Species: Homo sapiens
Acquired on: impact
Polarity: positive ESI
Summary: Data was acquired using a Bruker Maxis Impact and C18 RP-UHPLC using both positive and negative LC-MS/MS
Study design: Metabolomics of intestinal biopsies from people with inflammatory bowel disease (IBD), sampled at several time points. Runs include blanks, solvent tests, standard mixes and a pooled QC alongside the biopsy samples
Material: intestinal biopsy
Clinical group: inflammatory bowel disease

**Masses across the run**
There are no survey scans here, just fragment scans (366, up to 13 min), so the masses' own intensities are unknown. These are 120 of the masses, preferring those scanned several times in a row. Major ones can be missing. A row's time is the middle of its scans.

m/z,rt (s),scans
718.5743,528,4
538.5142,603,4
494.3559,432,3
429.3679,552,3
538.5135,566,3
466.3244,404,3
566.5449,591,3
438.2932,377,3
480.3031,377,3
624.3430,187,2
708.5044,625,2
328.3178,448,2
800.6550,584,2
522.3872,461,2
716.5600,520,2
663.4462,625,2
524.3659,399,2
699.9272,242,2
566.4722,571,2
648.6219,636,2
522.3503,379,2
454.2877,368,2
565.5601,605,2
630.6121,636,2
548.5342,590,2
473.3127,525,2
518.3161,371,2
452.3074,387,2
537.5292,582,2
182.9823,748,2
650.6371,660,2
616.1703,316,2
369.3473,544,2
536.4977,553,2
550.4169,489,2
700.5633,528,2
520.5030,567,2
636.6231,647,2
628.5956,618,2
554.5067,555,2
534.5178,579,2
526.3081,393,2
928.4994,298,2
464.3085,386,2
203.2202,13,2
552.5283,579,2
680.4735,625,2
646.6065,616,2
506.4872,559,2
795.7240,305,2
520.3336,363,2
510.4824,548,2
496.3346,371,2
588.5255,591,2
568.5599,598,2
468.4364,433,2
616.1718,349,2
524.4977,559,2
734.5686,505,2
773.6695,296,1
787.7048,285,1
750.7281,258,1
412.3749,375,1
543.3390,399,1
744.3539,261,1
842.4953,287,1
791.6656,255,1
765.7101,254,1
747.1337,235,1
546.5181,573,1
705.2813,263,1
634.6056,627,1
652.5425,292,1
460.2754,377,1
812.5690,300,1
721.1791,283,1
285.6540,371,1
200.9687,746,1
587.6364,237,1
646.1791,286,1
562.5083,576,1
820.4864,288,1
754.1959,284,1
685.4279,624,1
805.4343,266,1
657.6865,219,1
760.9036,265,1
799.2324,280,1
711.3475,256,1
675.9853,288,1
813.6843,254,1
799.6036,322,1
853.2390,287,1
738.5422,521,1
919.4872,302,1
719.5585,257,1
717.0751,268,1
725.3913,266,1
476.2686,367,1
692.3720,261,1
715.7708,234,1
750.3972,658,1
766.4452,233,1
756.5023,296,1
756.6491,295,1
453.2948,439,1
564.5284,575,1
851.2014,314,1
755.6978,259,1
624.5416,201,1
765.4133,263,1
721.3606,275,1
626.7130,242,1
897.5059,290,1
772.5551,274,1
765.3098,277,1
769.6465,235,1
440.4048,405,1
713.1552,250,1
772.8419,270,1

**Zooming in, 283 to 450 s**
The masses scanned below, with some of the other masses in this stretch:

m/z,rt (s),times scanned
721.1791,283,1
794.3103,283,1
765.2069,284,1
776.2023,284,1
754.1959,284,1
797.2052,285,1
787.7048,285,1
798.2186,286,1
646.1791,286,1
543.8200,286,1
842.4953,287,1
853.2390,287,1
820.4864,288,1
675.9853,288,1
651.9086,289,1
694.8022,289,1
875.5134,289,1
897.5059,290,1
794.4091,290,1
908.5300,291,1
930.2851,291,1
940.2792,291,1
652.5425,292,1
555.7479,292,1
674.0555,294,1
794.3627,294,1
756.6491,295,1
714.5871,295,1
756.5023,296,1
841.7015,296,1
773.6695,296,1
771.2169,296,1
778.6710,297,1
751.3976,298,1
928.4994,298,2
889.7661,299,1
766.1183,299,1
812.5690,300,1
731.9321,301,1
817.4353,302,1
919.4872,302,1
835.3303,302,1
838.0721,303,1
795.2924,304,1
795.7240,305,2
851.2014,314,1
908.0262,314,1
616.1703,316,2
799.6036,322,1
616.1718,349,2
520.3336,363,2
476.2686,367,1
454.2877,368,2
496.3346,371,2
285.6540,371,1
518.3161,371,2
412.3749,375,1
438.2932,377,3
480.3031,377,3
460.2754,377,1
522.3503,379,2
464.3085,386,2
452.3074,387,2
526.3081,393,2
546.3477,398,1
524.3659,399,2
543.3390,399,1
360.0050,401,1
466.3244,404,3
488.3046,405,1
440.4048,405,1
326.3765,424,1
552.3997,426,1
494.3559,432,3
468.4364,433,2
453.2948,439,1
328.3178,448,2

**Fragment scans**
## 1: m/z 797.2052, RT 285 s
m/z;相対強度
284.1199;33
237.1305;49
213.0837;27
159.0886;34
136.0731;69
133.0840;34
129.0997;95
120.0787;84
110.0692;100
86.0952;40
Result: Low-mass fragments fit 86.0952 C5H12N+. Often a marker: 86.0952 (leucine or isoleucine immonium); isomers are possible.

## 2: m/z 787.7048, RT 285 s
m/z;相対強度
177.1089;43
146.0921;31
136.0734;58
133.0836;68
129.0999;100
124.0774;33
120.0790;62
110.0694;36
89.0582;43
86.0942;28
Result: Low-mass fragments fit 89.0582 C4H9O2+. Often a marker: 89.0582 (polyethylene glycol unit); isomers are possible.

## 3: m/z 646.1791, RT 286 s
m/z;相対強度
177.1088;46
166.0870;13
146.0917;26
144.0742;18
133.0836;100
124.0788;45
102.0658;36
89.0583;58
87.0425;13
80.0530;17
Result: Low-mass fragments fit 89.0583 C4H9O2+, 87.0425 C4H7O2+. Often a marker: 89.0583 (polyethylene glycol unit); isomers are possible.

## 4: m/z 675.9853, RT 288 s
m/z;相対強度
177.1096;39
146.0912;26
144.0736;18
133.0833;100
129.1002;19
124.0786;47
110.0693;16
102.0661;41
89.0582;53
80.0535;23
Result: Low-mass fragments fit 89.0582 C4H9O2+. Often a marker: 89.0582 (polyethylene glycol unit); isomers are possible.

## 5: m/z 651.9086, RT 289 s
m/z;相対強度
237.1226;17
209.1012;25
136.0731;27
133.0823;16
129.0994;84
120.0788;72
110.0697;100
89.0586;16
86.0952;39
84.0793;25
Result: Low-mass fragments fit 89.0586 C4H9O2+, 86.0952 C5H12N+, 84.0793 C5H10N+. Often a marker: 89.0586 (polyethylene glycol unit), 86.0952 (leucine or isoleucine immonium), 84.0793 (lysine or pipecolate immonium); isomers are possible.

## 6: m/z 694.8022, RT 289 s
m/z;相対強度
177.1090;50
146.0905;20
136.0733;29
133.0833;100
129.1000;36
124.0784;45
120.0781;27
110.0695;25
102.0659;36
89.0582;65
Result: Low-mass fragments fit 146.0905 C5H12N3O2+, 89.0582 C4H9O2+. Often a marker: 89.0582 (polyethylene glycol unit); isomers are possible.

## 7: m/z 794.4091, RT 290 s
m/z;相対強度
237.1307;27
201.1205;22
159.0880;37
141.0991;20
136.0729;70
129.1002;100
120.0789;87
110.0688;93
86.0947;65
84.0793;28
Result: Low-mass fragments fit 86.0947 C5H12N+, 84.0793 C5H10N+. Often a marker: 86.0947 (leucine or isoleucine immonium), 84.0793 (lysine or pipecolate immonium); isomers are possible.

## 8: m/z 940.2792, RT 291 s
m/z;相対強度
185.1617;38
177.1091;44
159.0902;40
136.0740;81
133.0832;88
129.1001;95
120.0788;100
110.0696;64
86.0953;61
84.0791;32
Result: Low-mass fragments fit 86.0953 C5H12N+, 84.0791 C5H10N+. Often a marker: 86.0953 (leucine or isoleucine immonium), 84.0791 (lysine or pipecolate immonium); isomers are possible.

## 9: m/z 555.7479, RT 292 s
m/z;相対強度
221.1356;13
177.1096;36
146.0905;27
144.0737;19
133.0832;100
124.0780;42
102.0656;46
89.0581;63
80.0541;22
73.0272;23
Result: Low-mass fragments fit 146.0905 C5H12N3O2+, 89.0581 C4H9O2+, 73.0272 C3H5O2+. Often a marker: 89.0581 (polyethylene glycol unit); isomers are possible.

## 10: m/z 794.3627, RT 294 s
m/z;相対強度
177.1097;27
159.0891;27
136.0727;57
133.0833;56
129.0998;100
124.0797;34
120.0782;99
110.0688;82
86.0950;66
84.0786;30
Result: Low-mass fragments fit 86.0950 C5H12N+. Often a marker: 86.0950 (leucine or isoleucine immonium); isomers are possible.

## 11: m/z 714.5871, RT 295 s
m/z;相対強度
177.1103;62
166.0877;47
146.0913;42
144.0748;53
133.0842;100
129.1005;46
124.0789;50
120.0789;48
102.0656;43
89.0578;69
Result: Low-mass fragments fit 144.0748 C5H10N3O2+, 89.0578 C4H9O2+. Often a marker: 89.0578 (polyethylene glycol unit); isomers are possible.

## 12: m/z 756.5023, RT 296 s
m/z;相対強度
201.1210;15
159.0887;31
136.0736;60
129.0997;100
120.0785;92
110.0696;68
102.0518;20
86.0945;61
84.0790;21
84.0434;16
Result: Low-mass fragments fit 86.0945 C5H12N+, 84.0790 C5H10N+. Often a marker: 86.0945 (leucine or isoleucine immonium), 84.0790 (lysine or pipecolate immonium); isomers are possible.

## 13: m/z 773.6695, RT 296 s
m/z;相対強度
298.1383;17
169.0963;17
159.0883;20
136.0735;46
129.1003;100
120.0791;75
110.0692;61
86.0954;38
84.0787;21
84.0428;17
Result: Low-mass fragments fit 86.0954 C5H12N+, 84.0787 C5H10N+. Often a marker: 86.0954 (leucine or isoleucine immonium), 84.0787 (lysine or pipecolate immonium); isomers are possible.

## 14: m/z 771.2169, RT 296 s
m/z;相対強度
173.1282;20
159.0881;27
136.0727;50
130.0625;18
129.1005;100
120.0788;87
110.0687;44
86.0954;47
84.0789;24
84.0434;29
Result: Low-mass fragments fit 86.0954 C5H12N+, 84.0789 C5H10N+. Often a marker: 86.0954 (leucine or isoleucine immonium), 84.0789 (lysine or pipecolate immonium); isomers are possible.

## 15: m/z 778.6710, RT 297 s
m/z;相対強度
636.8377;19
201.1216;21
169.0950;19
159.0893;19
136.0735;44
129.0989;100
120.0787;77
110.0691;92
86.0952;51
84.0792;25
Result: Low-mass fragments fit 86.0952 C5H12N+, 84.0792 C5H10N+. Often a marker: 86.0952 (leucine or isoleucine immonium), 84.0792 (lysine or pipecolate immonium); isomers are possible.

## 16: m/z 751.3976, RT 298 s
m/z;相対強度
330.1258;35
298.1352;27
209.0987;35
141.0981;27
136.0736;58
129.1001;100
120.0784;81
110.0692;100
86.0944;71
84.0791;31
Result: Low-mass fragments fit 86.0944 C5H12N+, 84.0791 C5H10N+. Often a marker: 86.0944 (leucine or isoleucine immonium), 84.0791 (lysine or pipecolate immonium); isomers are possible.

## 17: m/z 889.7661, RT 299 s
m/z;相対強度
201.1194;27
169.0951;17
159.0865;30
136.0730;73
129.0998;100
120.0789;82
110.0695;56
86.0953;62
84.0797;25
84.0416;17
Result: Low-mass fragments fit 86.0953 C5H12N+, 84.0797 C5H10N+. Often a marker: 86.0953 (leucine or isoleucine immonium), 84.0797 (lysine or pipecolate immonium); isomers are possible.

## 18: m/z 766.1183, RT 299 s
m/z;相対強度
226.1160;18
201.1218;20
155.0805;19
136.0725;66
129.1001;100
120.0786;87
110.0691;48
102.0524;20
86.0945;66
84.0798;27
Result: Low-mass fragments fit 86.0945 C5H12N+, 84.0798 C5H10N+. Often a marker: 86.0945 (leucine or isoleucine immonium), 84.0798 (lysine or pipecolate immonium); isomers are possible.

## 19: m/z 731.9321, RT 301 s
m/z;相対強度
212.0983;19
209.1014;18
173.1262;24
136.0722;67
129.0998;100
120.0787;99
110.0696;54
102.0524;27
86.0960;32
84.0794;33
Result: Low-mass fragments fit 86.0960 C5H12N+, 84.0794 C5H10N+. Often a marker: 86.0960 (leucine or isoleucine immonium), 84.0794 (lysine or pipecolate immonium); isomers are possible.

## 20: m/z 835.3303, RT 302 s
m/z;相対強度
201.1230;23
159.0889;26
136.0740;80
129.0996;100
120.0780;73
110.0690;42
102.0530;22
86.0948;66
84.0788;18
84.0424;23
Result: Low-mass fragments fit 102.0530 C4H8NO2+, 86.0948 C5H12N+, 84.0788 C5H10N+. Often a marker: 86.0948 (leucine or isoleucine immonium), 84.0788 (lysine or pipecolate immonium); isomers are possible.

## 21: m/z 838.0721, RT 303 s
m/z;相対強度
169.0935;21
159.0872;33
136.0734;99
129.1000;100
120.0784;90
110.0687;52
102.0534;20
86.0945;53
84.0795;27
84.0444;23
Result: Low-mass fragments fit 102.0534 C4H8NO2+, 86.0945 C5H12N+, 84.0795 C5H10N+. Often a marker: 86.0945 (leucine or isoleucine immonium), 84.0795 (lysine or pipecolate immonium); isomers are possible.

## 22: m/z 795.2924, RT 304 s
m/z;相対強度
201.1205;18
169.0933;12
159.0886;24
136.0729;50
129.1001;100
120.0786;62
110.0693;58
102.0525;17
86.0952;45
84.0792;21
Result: Low-mass fragments fit 86.0952 C5H12N+, 84.0792 C5H10N+. Often a marker: 86.0952 (leucine or isoleucine immonium), 84.0792 (lysine or pipecolate immonium); isomers are possible.

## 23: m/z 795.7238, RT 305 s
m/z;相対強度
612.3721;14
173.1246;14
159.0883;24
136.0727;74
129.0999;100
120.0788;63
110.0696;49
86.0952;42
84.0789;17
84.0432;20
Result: Low-mass fragments fit 86.0952 C5H12N+, 84.0789 C5H10N+. Often a marker: 86.0952 (leucine or isoleucine immonium), 84.0789 (lysine or pipecolate immonium); isomers are possible.

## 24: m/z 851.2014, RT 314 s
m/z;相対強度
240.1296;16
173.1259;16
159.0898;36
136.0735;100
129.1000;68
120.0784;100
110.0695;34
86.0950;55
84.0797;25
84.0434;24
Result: Low-mass fragments fit 86.0950 C5H12N+, 84.0797 C5H10N+. Often a marker: 86.0950 (leucine or isoleucine immonium), 84.0797 (lysine or pipecolate immonium); isomers are possible.

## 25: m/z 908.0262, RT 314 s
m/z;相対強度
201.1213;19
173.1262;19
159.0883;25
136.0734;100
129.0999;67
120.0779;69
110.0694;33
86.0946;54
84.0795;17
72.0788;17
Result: Low-mass fragments fit 86.0946 C5H12N+, 84.0795 C5H10N+, 72.0788 C4H10N+. Often a marker: 86.0946 (leucine or isoleucine immonium), 84.0795 (lysine or pipecolate immonium); isomers are possible.

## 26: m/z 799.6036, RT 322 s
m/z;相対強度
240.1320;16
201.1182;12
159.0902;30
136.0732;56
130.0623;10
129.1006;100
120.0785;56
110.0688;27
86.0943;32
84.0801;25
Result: Low-mass fragments fit 86.0943 C5H12N+, 84.0801 C5H10N+. Often a marker: 86.0943 (leucine or isoleucine immonium), 84.0801 (lysine or pipecolate immonium); isomers are possible.

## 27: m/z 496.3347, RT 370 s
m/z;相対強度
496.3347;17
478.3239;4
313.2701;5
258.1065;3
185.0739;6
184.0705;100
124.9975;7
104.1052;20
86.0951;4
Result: Composition C24H51NO7P+; not identified further. Confidence 0.99. Likely class: Glycerophospholipids.
Peaks: 86.0951: C5H12N+; 104.1052: C5H14NO+; 313.2701: C19H37O3+; 478.3239: C24H49NO6P+; 496.3347: C24H51NO7P+ precursor

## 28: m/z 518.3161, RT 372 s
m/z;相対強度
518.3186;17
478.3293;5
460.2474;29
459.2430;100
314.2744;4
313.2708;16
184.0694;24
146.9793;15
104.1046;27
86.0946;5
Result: Probably LPC 16:0, C24H50NO7P, as [M+Na]+. This scan alone may not settle the call. Confidence 0.89.
Peaks: 86.0946: C5H12N+; 313.2708: C19H37O3+; 459.2430: C21H41NaO7P+; 518.3186: C24H50NNaO7P+ precursor

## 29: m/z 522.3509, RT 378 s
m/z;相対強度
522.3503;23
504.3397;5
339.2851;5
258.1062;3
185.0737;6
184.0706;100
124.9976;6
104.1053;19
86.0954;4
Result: Composition C26H53NO7P+; not identified further. Confidence 1.00.
Peaks: 104.1053: C5H14NO+; 339.2851: C21H39O3+; 504.3397: C26H51NO6P+; 522.3503: C26H53NO7P+ precursor

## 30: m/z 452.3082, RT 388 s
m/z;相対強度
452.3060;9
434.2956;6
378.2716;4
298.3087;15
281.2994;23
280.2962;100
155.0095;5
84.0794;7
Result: C22H47NO6P+; most likely C22H46NO6P as [M+H]+. No structure assigned. This scan alone may not settle the call. Confidence 0.88.
Peaks: 84.0794: C5H10N+; 155.0095: C3H8O5P+; 280.2962: C19H38N+; 298.3087: C19H40NO+; 378.2716: C19H41NO4P+

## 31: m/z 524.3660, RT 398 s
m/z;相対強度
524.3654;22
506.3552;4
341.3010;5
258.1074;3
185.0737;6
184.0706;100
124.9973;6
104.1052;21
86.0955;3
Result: Composition C26H55NO7P+; not identified further. Confidence 1.00.
Peaks: 104.1052: C5H14NO+; 341.3010: C21H41O3+; 506.3552: C26H53NO6P+; 524.3654: C26H55NO7P+ precursor

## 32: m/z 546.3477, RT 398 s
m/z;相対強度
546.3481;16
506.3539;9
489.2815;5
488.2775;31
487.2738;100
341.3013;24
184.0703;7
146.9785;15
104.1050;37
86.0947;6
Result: A weak lead: LPC 18:0, C26H54NO7P, [M+Na]+. Confidence 0.54.
Peaks: 86.0947: C5H12N+; 104.1050: C5H14NO+; 341.3013: C21H41O3+; 487.2738: C23H45NaO7P+; 546.3481: C26H54NNaO7P+ precursor

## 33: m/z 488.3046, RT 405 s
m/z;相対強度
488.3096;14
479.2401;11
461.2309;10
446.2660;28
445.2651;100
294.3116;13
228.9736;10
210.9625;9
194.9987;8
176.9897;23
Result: A weak lead: LPE O-18:1, C23H48NO6P, [M+Na]+. This scan alone may not settle the call. Confidence 0.55.
Peaks: 294.3116: C20H40N+; 445.2651: C21H43NaO6P+; 488.3096: C23H48NNaO6P+ precursor

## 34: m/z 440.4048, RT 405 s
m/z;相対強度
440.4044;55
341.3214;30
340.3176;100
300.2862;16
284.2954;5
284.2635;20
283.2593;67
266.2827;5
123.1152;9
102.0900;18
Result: C27H54NO3+; most likely C27H53NO3 as [M+H]+. No structure assigned. Confidence 0.97.
Ranked candidates for C27H53NO3 [M+H]+: CCCCCCCCCCCCCCCC(=O)OCCN1C(C)(C)CC(O)CC1(C)C (in silico) 21%; something else 79%
Peaks: 102.0900: C5H12NO+; 123.1152: C9H15+; 266.2827: C18H36N+; 283.2593: C18H35O2+; 284.2954: C18H38NO+; 300.2862: C18H38NO2+; 340.3176: C21H42NO2+; 440.4044: C27H54NO3+ precursor

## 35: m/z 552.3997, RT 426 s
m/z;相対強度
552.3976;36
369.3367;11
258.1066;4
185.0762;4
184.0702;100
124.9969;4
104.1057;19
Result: Lipid LPC 20:0 (C28H58NO7P, [M+H]+), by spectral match.
Peaks: 104.1057: C5H14NO+; 369.3367: C23H45O3+; 552.3976: C28H59NO7P+ precursor

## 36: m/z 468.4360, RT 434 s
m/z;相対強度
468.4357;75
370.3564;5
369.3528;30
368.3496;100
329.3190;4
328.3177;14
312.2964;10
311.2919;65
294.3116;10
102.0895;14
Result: [M+H]+ of C29H57NO3; a weak lead is CCCCCCCCCCCCCCCCCC(=O)OCCN1C(C)(C)CC(O)CC1(C)C or something close to it. Confidence 0.63. Likely class: Fatty Acyls.
Peaks: 102.0895: C5H12NO+; 294.3116: C20H40N+; 311.2919: C20H39O2+; 328.3177: C20H42NO2+; 368.3496: C23H46NO2+; 468.4357: C29H58NO3+ precursor

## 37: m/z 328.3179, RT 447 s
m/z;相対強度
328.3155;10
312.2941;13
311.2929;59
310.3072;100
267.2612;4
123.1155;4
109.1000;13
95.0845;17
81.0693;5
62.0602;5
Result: [M+H]+ of C20H41NO2; a weak lead is NAE 18:0, CCCCCCCCCCCCCCCCCC(=O)NCCO or something close to it. Confidence 0.68.
Peaks: 62.0602: C2H8NO+; 81.0693: C6H9+; 95.0845: C7H11+; 109.1000: C8H13+; 310.3072: C20H40NO+; 311.2929: C20H39O2+

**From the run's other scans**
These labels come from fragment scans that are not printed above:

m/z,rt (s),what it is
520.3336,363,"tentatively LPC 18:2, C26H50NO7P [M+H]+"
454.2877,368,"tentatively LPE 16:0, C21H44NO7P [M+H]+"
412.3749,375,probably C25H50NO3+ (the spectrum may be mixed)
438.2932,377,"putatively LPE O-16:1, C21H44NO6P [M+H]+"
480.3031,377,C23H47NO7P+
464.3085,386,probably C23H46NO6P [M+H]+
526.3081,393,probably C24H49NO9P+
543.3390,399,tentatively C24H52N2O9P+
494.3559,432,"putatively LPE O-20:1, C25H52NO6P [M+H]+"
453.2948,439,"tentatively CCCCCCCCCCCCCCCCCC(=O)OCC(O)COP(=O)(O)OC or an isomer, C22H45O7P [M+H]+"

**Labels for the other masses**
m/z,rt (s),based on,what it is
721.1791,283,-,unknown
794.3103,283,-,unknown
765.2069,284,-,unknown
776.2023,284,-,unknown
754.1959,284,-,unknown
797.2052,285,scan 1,unknown
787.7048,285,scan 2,unknown
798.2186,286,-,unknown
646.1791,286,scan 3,unknown
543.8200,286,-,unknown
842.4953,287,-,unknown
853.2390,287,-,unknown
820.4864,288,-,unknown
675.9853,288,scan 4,unknown
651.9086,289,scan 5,unknown
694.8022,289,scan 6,unknown
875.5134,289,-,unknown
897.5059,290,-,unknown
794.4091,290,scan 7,unknown
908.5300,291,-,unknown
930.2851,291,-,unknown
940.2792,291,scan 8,unknown
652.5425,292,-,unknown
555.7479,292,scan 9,unknown
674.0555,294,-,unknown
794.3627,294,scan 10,unknown
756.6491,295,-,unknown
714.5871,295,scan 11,unknown
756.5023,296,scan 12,unknown
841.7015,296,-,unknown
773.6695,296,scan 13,unknown
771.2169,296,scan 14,unknown
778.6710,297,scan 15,unknown
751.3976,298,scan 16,unknown
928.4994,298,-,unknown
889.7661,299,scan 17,unknown
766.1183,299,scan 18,unknown
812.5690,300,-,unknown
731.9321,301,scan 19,unknown
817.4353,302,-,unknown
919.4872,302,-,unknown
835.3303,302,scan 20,unknown
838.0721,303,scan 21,unknown
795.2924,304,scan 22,unknown
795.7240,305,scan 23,unknown
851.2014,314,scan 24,unknown
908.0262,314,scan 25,unknown
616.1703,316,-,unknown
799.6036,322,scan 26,unknown
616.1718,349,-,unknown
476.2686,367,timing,probably [M+Na]+ of the molecule that gives 454.2877 (tentatively LPE 16:0)
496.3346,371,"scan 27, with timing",probably [M+H]+ of the molecule that gives 518.3161 (likely LPC 16:0)
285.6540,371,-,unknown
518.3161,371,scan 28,"likely LPC 16:0, C24H50NO7P [M+Na]+"
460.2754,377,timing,probably [M+Na]+ of the molecule that gives 438.2932 (putatively LPE O-16:1)
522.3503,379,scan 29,C26H53NO7P+
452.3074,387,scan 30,probably C22H46NO6P [M+H]+
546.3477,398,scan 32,"tentatively LPC 18:0, C26H54NO7P [M+Na]+"
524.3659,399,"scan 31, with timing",probably [M+H]+ of the molecule that gives 546.3477 (tentatively LPC 18:0)
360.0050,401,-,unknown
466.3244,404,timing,probably [M+H]+ of the molecule that gives 488.3046 (tentatively LPE O-18:1)
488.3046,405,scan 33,"tentatively LPE O-18:1, C23H48NO6P [M+Na]+"
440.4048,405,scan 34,probably C27H53NO3 [M+H]+
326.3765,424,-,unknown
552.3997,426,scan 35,"putatively LPC 20:0, C28H58NO7P [M+H]+"
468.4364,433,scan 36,"tentatively CCCCCCCCCCCCCCCCCC(=O)OCCN1C(C)(C)CC(O)CC1(C)C or an isomer, C29H57NO3 [M+H]+, usually a lab contaminant"
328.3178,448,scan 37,"tentatively NAE 18:0 or an isomer, C20H41NO2 [M+H]+"

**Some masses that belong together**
- At 368 s, 2 masses probably come from one molecule, tentatively LPE 16:0 (C21H44NO7P): 454.2877 [M+H]+ and 476.2686 [M+Na]+.
- At 371 s, 2 masses probably come from one molecule, likely LPC 16:0 (C24H50NO7P): 518.3161 [M+Na]+ and 496.3346 [M+H]+.
- At 377 s, 2 masses probably come from one molecule, putatively LPE O-16:1 (C21H44NO6P): 438.2932 [M+H]+ and 460.2754 [M+Na]+.
- At 398 s, 2 masses probably come from one molecule, tentatively LPC 18:0 (C26H54NO7P): 546.3477 [M+Na]+ and 524.3659 [M+H]+.
- At 405 s, 2 masses probably come from one molecule, tentatively LPE O-18:1 (C23H48NO6P): 488.3046 [M+Na]+ and 466.3244 [M+H]+.